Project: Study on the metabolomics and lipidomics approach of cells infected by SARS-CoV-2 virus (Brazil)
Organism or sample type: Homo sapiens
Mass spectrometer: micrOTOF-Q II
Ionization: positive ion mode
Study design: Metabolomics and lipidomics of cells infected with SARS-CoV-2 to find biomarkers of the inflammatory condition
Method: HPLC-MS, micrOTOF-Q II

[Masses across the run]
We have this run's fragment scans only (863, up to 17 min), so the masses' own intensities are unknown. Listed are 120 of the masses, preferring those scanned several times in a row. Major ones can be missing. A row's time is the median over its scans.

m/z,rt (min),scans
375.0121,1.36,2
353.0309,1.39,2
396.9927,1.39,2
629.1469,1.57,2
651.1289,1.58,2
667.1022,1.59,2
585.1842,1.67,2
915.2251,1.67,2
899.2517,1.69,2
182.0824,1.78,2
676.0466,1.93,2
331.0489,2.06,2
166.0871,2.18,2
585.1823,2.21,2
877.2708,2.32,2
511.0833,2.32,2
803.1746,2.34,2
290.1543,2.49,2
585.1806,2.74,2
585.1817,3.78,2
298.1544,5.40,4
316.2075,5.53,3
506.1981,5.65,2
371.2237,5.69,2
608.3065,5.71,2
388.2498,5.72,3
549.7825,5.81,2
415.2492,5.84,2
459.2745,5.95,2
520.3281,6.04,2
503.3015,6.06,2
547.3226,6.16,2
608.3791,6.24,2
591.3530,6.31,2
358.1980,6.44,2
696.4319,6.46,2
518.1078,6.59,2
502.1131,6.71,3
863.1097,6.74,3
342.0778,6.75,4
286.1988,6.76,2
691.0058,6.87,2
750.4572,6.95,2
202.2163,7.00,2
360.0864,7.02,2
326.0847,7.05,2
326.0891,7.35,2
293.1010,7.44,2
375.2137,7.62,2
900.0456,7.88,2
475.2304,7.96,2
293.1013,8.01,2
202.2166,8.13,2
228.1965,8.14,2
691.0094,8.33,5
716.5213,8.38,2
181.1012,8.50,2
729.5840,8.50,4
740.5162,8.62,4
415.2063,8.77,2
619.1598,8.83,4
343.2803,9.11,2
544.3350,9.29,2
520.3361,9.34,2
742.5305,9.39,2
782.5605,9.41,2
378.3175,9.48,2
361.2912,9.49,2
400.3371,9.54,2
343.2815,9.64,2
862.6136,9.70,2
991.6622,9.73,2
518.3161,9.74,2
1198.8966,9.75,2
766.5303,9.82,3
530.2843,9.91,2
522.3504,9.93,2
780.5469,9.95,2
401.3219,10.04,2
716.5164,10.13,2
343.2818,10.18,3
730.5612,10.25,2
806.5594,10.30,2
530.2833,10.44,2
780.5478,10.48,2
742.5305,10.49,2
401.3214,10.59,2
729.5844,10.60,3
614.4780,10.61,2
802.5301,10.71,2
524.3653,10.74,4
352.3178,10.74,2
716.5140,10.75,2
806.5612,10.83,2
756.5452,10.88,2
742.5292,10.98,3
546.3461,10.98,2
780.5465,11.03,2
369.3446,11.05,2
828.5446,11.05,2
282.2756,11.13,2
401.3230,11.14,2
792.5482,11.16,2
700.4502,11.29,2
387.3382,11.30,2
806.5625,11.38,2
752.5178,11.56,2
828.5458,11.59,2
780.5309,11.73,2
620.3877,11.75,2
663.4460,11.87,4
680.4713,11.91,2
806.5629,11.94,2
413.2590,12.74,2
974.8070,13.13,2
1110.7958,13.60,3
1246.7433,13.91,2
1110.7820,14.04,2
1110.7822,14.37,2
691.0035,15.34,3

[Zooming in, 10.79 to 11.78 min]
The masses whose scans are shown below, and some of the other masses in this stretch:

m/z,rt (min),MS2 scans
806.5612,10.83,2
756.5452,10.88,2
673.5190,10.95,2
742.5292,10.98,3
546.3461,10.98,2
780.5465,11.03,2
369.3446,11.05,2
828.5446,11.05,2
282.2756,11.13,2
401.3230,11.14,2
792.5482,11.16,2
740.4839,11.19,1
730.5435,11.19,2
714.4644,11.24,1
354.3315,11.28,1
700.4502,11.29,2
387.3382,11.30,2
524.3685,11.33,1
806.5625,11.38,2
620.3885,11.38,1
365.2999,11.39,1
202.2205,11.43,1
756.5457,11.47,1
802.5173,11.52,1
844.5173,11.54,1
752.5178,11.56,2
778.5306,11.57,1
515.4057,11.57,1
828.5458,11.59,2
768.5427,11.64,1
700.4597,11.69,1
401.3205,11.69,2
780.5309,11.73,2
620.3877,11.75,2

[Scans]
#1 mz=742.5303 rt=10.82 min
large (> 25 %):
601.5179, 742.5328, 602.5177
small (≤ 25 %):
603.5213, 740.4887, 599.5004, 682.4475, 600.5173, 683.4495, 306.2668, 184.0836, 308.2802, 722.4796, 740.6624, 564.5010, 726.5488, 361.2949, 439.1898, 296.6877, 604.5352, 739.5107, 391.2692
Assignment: Level 3: PE 36:3 | C41H76NO8P | [M+H]+.
Peak formulas, by exact mass: m/z 742.5328 C41H77NO8P+ precursor | m/z 601.5179 C39H69O4+ loss of C2H8NO4P | m/z 599.5004 C39H67O4+

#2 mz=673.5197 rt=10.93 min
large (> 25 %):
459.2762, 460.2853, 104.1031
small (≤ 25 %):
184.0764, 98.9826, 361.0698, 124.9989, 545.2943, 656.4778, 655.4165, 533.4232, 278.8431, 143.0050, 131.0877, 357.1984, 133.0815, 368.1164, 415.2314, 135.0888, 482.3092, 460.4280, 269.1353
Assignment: Tentative composition C37H74N2O6P+.

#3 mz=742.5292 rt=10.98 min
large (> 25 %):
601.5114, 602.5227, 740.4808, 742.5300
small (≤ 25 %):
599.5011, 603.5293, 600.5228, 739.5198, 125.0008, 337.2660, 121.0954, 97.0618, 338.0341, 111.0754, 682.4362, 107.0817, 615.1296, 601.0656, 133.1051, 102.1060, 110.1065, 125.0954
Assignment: Fragments are those of a phosphatidylethanolamine. Mass fits PE 36:3, C41H76NO8P, as [M+H]+.
Peak formulas, by exact mass: m/z 742.5300 C41H77NO8P+ precursor | m/z 603.5293 C39H71O4+ loss of C2H6NO4P | m/z 602.5227 C35H73NO4P+ loss of C6H4O4 | m/z 599.5011 C39H67O4+

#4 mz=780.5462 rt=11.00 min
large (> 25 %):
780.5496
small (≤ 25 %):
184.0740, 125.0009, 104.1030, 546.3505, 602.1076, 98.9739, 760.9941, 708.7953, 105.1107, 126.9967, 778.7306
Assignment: PC 36:5, C44H78NO8P, [M+H]+; phosphatidylcholine by its class-specific fragments. Only the total of carbons and double bonds is known.
Peak formulas, by exact mass: m/z 780.5496 C44H79NO8P+ precursor | m/z 546.3505 C28H53NO7P+

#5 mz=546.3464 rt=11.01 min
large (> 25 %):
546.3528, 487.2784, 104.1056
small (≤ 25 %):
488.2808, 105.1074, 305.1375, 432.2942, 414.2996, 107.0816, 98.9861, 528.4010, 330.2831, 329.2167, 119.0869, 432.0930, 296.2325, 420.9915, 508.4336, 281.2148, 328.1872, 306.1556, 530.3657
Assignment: Likely the lipid LPC 18:0 (C26H54NO7P, [M+Na]+).
Peak formulas, by exact mass: m/z 546.3528 C26H54NNaO7P+ precursor | m/z 487.2784 C23H45NaO7P+ loss of C3H9N | m/z 104.1056 C5H14NO+

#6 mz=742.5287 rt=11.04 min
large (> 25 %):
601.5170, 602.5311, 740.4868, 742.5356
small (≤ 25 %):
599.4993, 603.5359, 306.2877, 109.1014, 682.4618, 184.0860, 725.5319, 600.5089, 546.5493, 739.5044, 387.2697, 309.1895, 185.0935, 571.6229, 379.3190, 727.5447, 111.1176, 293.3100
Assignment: Lipid: PE 36:3 (C41H76NO8P, [M+H]+).
Peak formulas, by exact mass: m/z 742.5356 C41H77NO8P+ precursor | m/z 601.5170 C39H69O4+ loss of C2H8NO4P | m/z 600.5089 C35H71NO4P+ loss of C6H6O4 | m/z 599.4993 C39H67O4+ | m/z 109.1014 C8H13+

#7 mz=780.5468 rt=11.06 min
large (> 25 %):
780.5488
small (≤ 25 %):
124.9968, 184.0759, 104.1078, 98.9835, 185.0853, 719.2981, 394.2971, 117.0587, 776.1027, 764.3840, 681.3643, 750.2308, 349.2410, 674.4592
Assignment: Likely formula C44H78NO8P ([M+H]+, ion C44H79NO8P+).

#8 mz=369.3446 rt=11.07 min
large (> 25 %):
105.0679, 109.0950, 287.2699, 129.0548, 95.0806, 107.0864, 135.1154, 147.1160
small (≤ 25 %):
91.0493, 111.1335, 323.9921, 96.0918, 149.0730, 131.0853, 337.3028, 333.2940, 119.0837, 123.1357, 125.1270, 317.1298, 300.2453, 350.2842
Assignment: By mass alone: 147.1160 C11H15+, 131.0853 C10H11+.

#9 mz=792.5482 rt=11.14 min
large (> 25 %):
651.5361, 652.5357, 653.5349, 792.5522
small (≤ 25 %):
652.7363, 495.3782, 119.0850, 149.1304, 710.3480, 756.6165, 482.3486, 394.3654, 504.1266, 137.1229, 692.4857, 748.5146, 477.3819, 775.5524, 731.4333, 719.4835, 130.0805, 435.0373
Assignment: phosphatidylethanolamine; PE 40:6; C45H78NO8P; [M+H]+.
Peak formulas, by exact mass: m/z 792.5522 C45H79NO8P+ precursor | m/z 651.5361 C43H71O4+ loss of C2H8NO4P | m/z 394.3654 C25H48NO2+ | m/z 119.0850 C9H11+

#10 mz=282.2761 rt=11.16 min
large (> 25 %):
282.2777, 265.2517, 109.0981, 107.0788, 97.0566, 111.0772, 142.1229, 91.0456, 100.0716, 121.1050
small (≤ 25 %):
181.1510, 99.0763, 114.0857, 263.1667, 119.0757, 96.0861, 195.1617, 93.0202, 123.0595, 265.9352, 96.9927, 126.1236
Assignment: Tentative composition C18H36NO+. Some main peaks are unassigned, so the spectrum may be mixed.

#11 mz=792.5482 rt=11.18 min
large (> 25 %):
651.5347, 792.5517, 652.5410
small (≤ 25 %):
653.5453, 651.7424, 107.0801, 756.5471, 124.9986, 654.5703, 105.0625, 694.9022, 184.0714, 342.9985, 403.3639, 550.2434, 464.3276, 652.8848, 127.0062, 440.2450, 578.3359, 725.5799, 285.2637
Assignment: Ion formula C45H79NO8P+; adduct and structure open. Class: Glycerophospholipids.
Peak formulas, by exact mass: m/z 792.5517 C45H79NO8P+ precursor | m/z 652.5410 C39H75NO4P+ loss of C6H4O4 | m/z 651.5347 C43H71O4+ loss of C2H8NO4P | m/z 464.3276 C27H47NO3P+ | m/z 184.0714 C5H15NO4P+ | m/z 124.9986 C2H6O4P+

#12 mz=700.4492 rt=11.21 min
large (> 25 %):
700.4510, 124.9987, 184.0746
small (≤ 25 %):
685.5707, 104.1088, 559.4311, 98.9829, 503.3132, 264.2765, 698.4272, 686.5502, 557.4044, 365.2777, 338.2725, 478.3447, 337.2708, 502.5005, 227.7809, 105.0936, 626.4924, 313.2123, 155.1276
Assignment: Tentative composition C37H67NO9P+. Class: Glycerophospholipids.
Peak formulas, by exact mass: m/z 700.4510 C37H67NO9P+ precursor | m/z 559.4311 C35H59O5+ loss of C2H8NO4P | m/z 503.3132 C26H48O7P+ loss of C11H19NO2 | m/z 478.3447 C28H49NO3P+ | m/z 365.2777 C19H42O4P+ | m/z 124.9987 C2H6O4P+ | m/z 98.9829 H4O4P+

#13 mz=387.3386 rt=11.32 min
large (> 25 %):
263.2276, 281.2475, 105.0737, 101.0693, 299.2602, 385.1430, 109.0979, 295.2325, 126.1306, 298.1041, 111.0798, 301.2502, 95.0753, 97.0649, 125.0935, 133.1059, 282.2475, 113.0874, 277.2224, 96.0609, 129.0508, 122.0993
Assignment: By mass alone: 101.0693 C4H9N2O+, 97.0649 C6H9O+.

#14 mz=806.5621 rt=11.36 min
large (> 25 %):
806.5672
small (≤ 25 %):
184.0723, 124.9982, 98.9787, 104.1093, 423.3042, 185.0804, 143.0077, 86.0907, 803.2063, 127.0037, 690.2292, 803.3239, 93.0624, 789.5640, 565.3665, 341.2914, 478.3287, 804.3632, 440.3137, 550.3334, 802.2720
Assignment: PC 38:6, C46H80NO8P, [M+H]+; phosphatidylcholine by its class-specific fragments.
Peak formulas, by exact mass: m/z 806.5672 C46H81NO8P+ precursor | m/z 478.3287 C24H49NO6P+ | m/z 423.3042 C32H39+ | m/z 185.0804 C9H13O4+ | m/z 184.0723 C5H15NO4P+ | m/z 124.9982 C2H6O4P+

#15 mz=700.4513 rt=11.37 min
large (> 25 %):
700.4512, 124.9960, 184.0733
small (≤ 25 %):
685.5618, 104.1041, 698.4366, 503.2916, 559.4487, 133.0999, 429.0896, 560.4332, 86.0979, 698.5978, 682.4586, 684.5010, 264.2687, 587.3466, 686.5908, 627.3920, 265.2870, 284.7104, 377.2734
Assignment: Tentative composition C37H67NO9P+. Class: Glycerophospholipids.
Peak formulas, by exact mass: m/z 700.4512 C37H67NO9P+ precursor | m/z 184.0733 C5H15NO4P+ | m/z 133.0999 C10H13+

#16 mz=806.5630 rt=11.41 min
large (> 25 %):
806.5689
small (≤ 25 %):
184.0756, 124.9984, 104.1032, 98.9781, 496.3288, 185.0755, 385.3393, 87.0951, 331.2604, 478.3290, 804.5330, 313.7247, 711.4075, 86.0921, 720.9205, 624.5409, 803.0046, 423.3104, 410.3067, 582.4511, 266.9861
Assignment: Likely the lipid PC 38:6 (C46H80NO8P, [M+H]+).
Peak formulas, by exact mass: m/z 806.5689 C46H81NO8P+ precursor | m/z 624.5409 C38H75NO3P+ loss of C8H6O5 | m/z 582.4511 C37H60NO4+ | m/z 496.3288 C28H49O5P+• | m/z 478.3290 C24H49NO6P+ | m/z 423.3104 C25H43O5+ | m/z 331.2604 C22H35O2+ | m/z 184.0756 C12H10NO+ | m/z 124.9984 C2H6O4P+

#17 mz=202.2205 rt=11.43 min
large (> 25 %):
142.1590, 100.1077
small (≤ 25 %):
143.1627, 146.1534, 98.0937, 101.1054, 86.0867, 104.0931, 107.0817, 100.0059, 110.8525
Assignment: No annotation.

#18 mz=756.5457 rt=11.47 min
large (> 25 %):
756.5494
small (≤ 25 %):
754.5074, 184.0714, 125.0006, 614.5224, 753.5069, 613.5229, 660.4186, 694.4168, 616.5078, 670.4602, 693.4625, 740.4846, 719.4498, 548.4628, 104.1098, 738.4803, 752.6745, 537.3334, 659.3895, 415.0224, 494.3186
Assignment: Level 3: PC 34:3 | C42H78NO8P | [M+H]+.
Peak formulas, by exact mass: m/z 756.5494 C42H79NO8P+ precursor | m/z 614.5224 C36H73NO4P+ loss of C6H6O4 | m/z 548.4628 C34H62NO4+ | m/z 494.3186 C24H49NO7P+ | m/z 184.0714 C5H15NO4P+

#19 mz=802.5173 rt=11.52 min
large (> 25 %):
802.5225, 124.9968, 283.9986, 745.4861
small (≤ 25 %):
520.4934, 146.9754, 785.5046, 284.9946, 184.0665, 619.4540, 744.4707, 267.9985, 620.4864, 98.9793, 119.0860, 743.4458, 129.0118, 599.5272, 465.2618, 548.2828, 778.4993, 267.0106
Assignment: Neutral losses: C3H9N to 743.4458. By mass alone: 119.0860 C9H11+.

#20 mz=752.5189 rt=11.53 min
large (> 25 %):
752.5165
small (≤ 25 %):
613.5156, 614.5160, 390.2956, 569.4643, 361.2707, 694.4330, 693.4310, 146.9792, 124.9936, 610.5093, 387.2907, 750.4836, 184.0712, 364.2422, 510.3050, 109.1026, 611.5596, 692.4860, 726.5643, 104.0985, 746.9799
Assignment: Tentative composition C42H75NO8P+.

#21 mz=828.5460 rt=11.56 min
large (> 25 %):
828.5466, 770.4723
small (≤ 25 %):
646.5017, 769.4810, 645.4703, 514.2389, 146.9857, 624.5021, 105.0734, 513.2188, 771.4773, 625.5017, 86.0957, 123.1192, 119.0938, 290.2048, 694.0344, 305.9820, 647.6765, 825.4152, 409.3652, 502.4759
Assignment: Tentative composition C46H80NNaO8P+.

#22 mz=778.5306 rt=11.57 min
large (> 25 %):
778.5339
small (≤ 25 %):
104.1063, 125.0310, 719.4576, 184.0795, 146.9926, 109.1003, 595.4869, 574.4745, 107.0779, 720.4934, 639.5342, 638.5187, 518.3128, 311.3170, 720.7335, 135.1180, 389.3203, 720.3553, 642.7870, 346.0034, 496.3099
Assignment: Tentatively the lipid PC 34:3 (C42H78NO8P, [M+Na]+). This ion alone may not settle the call.
Peak formulas, by exact mass: m/z 778.5339 C42H78NNaO8P+ precursor | m/z 719.4576 C39H69NaO8P+ loss of C3H9N | m/z 638.5187 C36H74NNaO4P+ loss of C6H4O4 | m/z 518.3128 C28H48NaO5P+• | m/z 496.3099 C25H48NNaO5P+ | m/z 389.3203 C29H41+ | m/z 109.1003 C8H13+ | m/z 104.1063 C5H14NO+

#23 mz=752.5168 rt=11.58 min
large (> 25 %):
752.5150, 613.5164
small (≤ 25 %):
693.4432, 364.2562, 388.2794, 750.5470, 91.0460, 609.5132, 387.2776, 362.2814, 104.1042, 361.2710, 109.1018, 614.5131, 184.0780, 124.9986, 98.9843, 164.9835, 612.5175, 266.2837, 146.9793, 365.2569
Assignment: Tentatively the lipid PC 34:4;O (C42H76NO9P, [M+H-H2O]+).
Peak formulas, by exact mass: m/z 752.5150 C42H75NO8P+ precursor | m/z 693.4432 C39H66O8P+ loss of C3H9N | m/z 614.5131 C39H68NO4+ loss of C3H7O4P | m/z 613.5164 C40H69O4+ loss of C2H6NO4P | m/z 364.2562 C22H36O4+• | m/z 361.2710 C23H37O3+ | m/z 266.2837 C18H36N+ | m/z 124.9986 C2H6O4P+ | m/z 109.1018 C8H13+ | m/z 98.9843 H4O4P+

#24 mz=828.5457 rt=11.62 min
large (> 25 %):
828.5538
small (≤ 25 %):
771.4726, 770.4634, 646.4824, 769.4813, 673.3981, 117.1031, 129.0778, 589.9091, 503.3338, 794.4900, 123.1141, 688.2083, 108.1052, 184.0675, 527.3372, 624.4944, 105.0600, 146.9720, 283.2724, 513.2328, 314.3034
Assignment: Tentative composition C46H80NNaO8P+. This ion alone may not settle the call.

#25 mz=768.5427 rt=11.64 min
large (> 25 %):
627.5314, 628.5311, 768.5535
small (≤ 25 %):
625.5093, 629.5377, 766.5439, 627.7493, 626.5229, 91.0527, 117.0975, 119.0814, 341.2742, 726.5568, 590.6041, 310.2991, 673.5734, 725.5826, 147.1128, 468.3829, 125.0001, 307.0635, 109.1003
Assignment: Tentative composition C43H79NO8P+. Class: Glycerophospholipids.
Peak formulas, by exact mass: m/z 768.5535 C43H79NO8P+ precursor | m/z 627.5314 C41H71O4+ loss of C2H8NO4P | m/z 626.5229 C37H73NO4P+ loss of C6H6O4 | m/z 91.0527 C7H7+

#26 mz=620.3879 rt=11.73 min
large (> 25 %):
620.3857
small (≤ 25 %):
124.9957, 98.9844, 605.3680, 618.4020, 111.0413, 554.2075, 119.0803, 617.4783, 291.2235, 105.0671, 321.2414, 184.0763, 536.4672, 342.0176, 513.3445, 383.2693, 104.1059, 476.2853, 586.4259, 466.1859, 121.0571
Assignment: Tentative composition C31H59NO9P+.

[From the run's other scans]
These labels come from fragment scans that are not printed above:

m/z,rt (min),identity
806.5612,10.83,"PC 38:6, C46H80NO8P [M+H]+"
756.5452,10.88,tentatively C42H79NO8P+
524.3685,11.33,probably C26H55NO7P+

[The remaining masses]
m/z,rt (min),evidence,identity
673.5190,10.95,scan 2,tentatively C37H74N2O6P+
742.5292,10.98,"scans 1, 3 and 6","PE 36:3, C41H76NO8P [M+H]+"
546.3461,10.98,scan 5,"likely LPC 18:0, C26H54NO7P [M+Na]+"
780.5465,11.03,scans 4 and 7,"PC 36:5, C44H78NO8P [M+H]+"
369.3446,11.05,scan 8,unlabelled
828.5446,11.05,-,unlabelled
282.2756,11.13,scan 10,tentatively C18H36NO+ (the spectrum may be mixed)
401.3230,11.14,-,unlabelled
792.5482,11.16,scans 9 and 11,"PE 40:6, C45H78NO8P [M+H]+"
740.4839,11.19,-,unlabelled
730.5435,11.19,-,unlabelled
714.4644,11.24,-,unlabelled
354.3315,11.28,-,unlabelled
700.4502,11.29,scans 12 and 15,tentatively C37H67NO9P+
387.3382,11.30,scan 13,unlabelled
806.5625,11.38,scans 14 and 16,"PC 38:6, C46H80NO8P [M+H]+"
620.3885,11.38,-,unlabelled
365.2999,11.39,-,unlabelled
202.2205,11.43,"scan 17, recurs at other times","unlabelled (perhaps background, or a peak's tail)"
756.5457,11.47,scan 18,"PC 34:3, C42H78NO8P [M+H]+"
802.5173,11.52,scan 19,unlabelled
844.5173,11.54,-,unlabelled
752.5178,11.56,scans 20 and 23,"tentatively PC 34:4;O, C42H76NO9P [M+H-H2O]+"
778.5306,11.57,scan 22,"tentatively PC 34:3, C42H78NO8P [M+Na]+"
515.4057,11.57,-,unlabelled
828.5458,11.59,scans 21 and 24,tentatively C46H80NNaO8P+
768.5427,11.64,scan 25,tentatively C43H79NO8P+
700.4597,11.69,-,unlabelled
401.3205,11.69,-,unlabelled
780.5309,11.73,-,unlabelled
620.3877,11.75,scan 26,tentatively C31H59NO9P+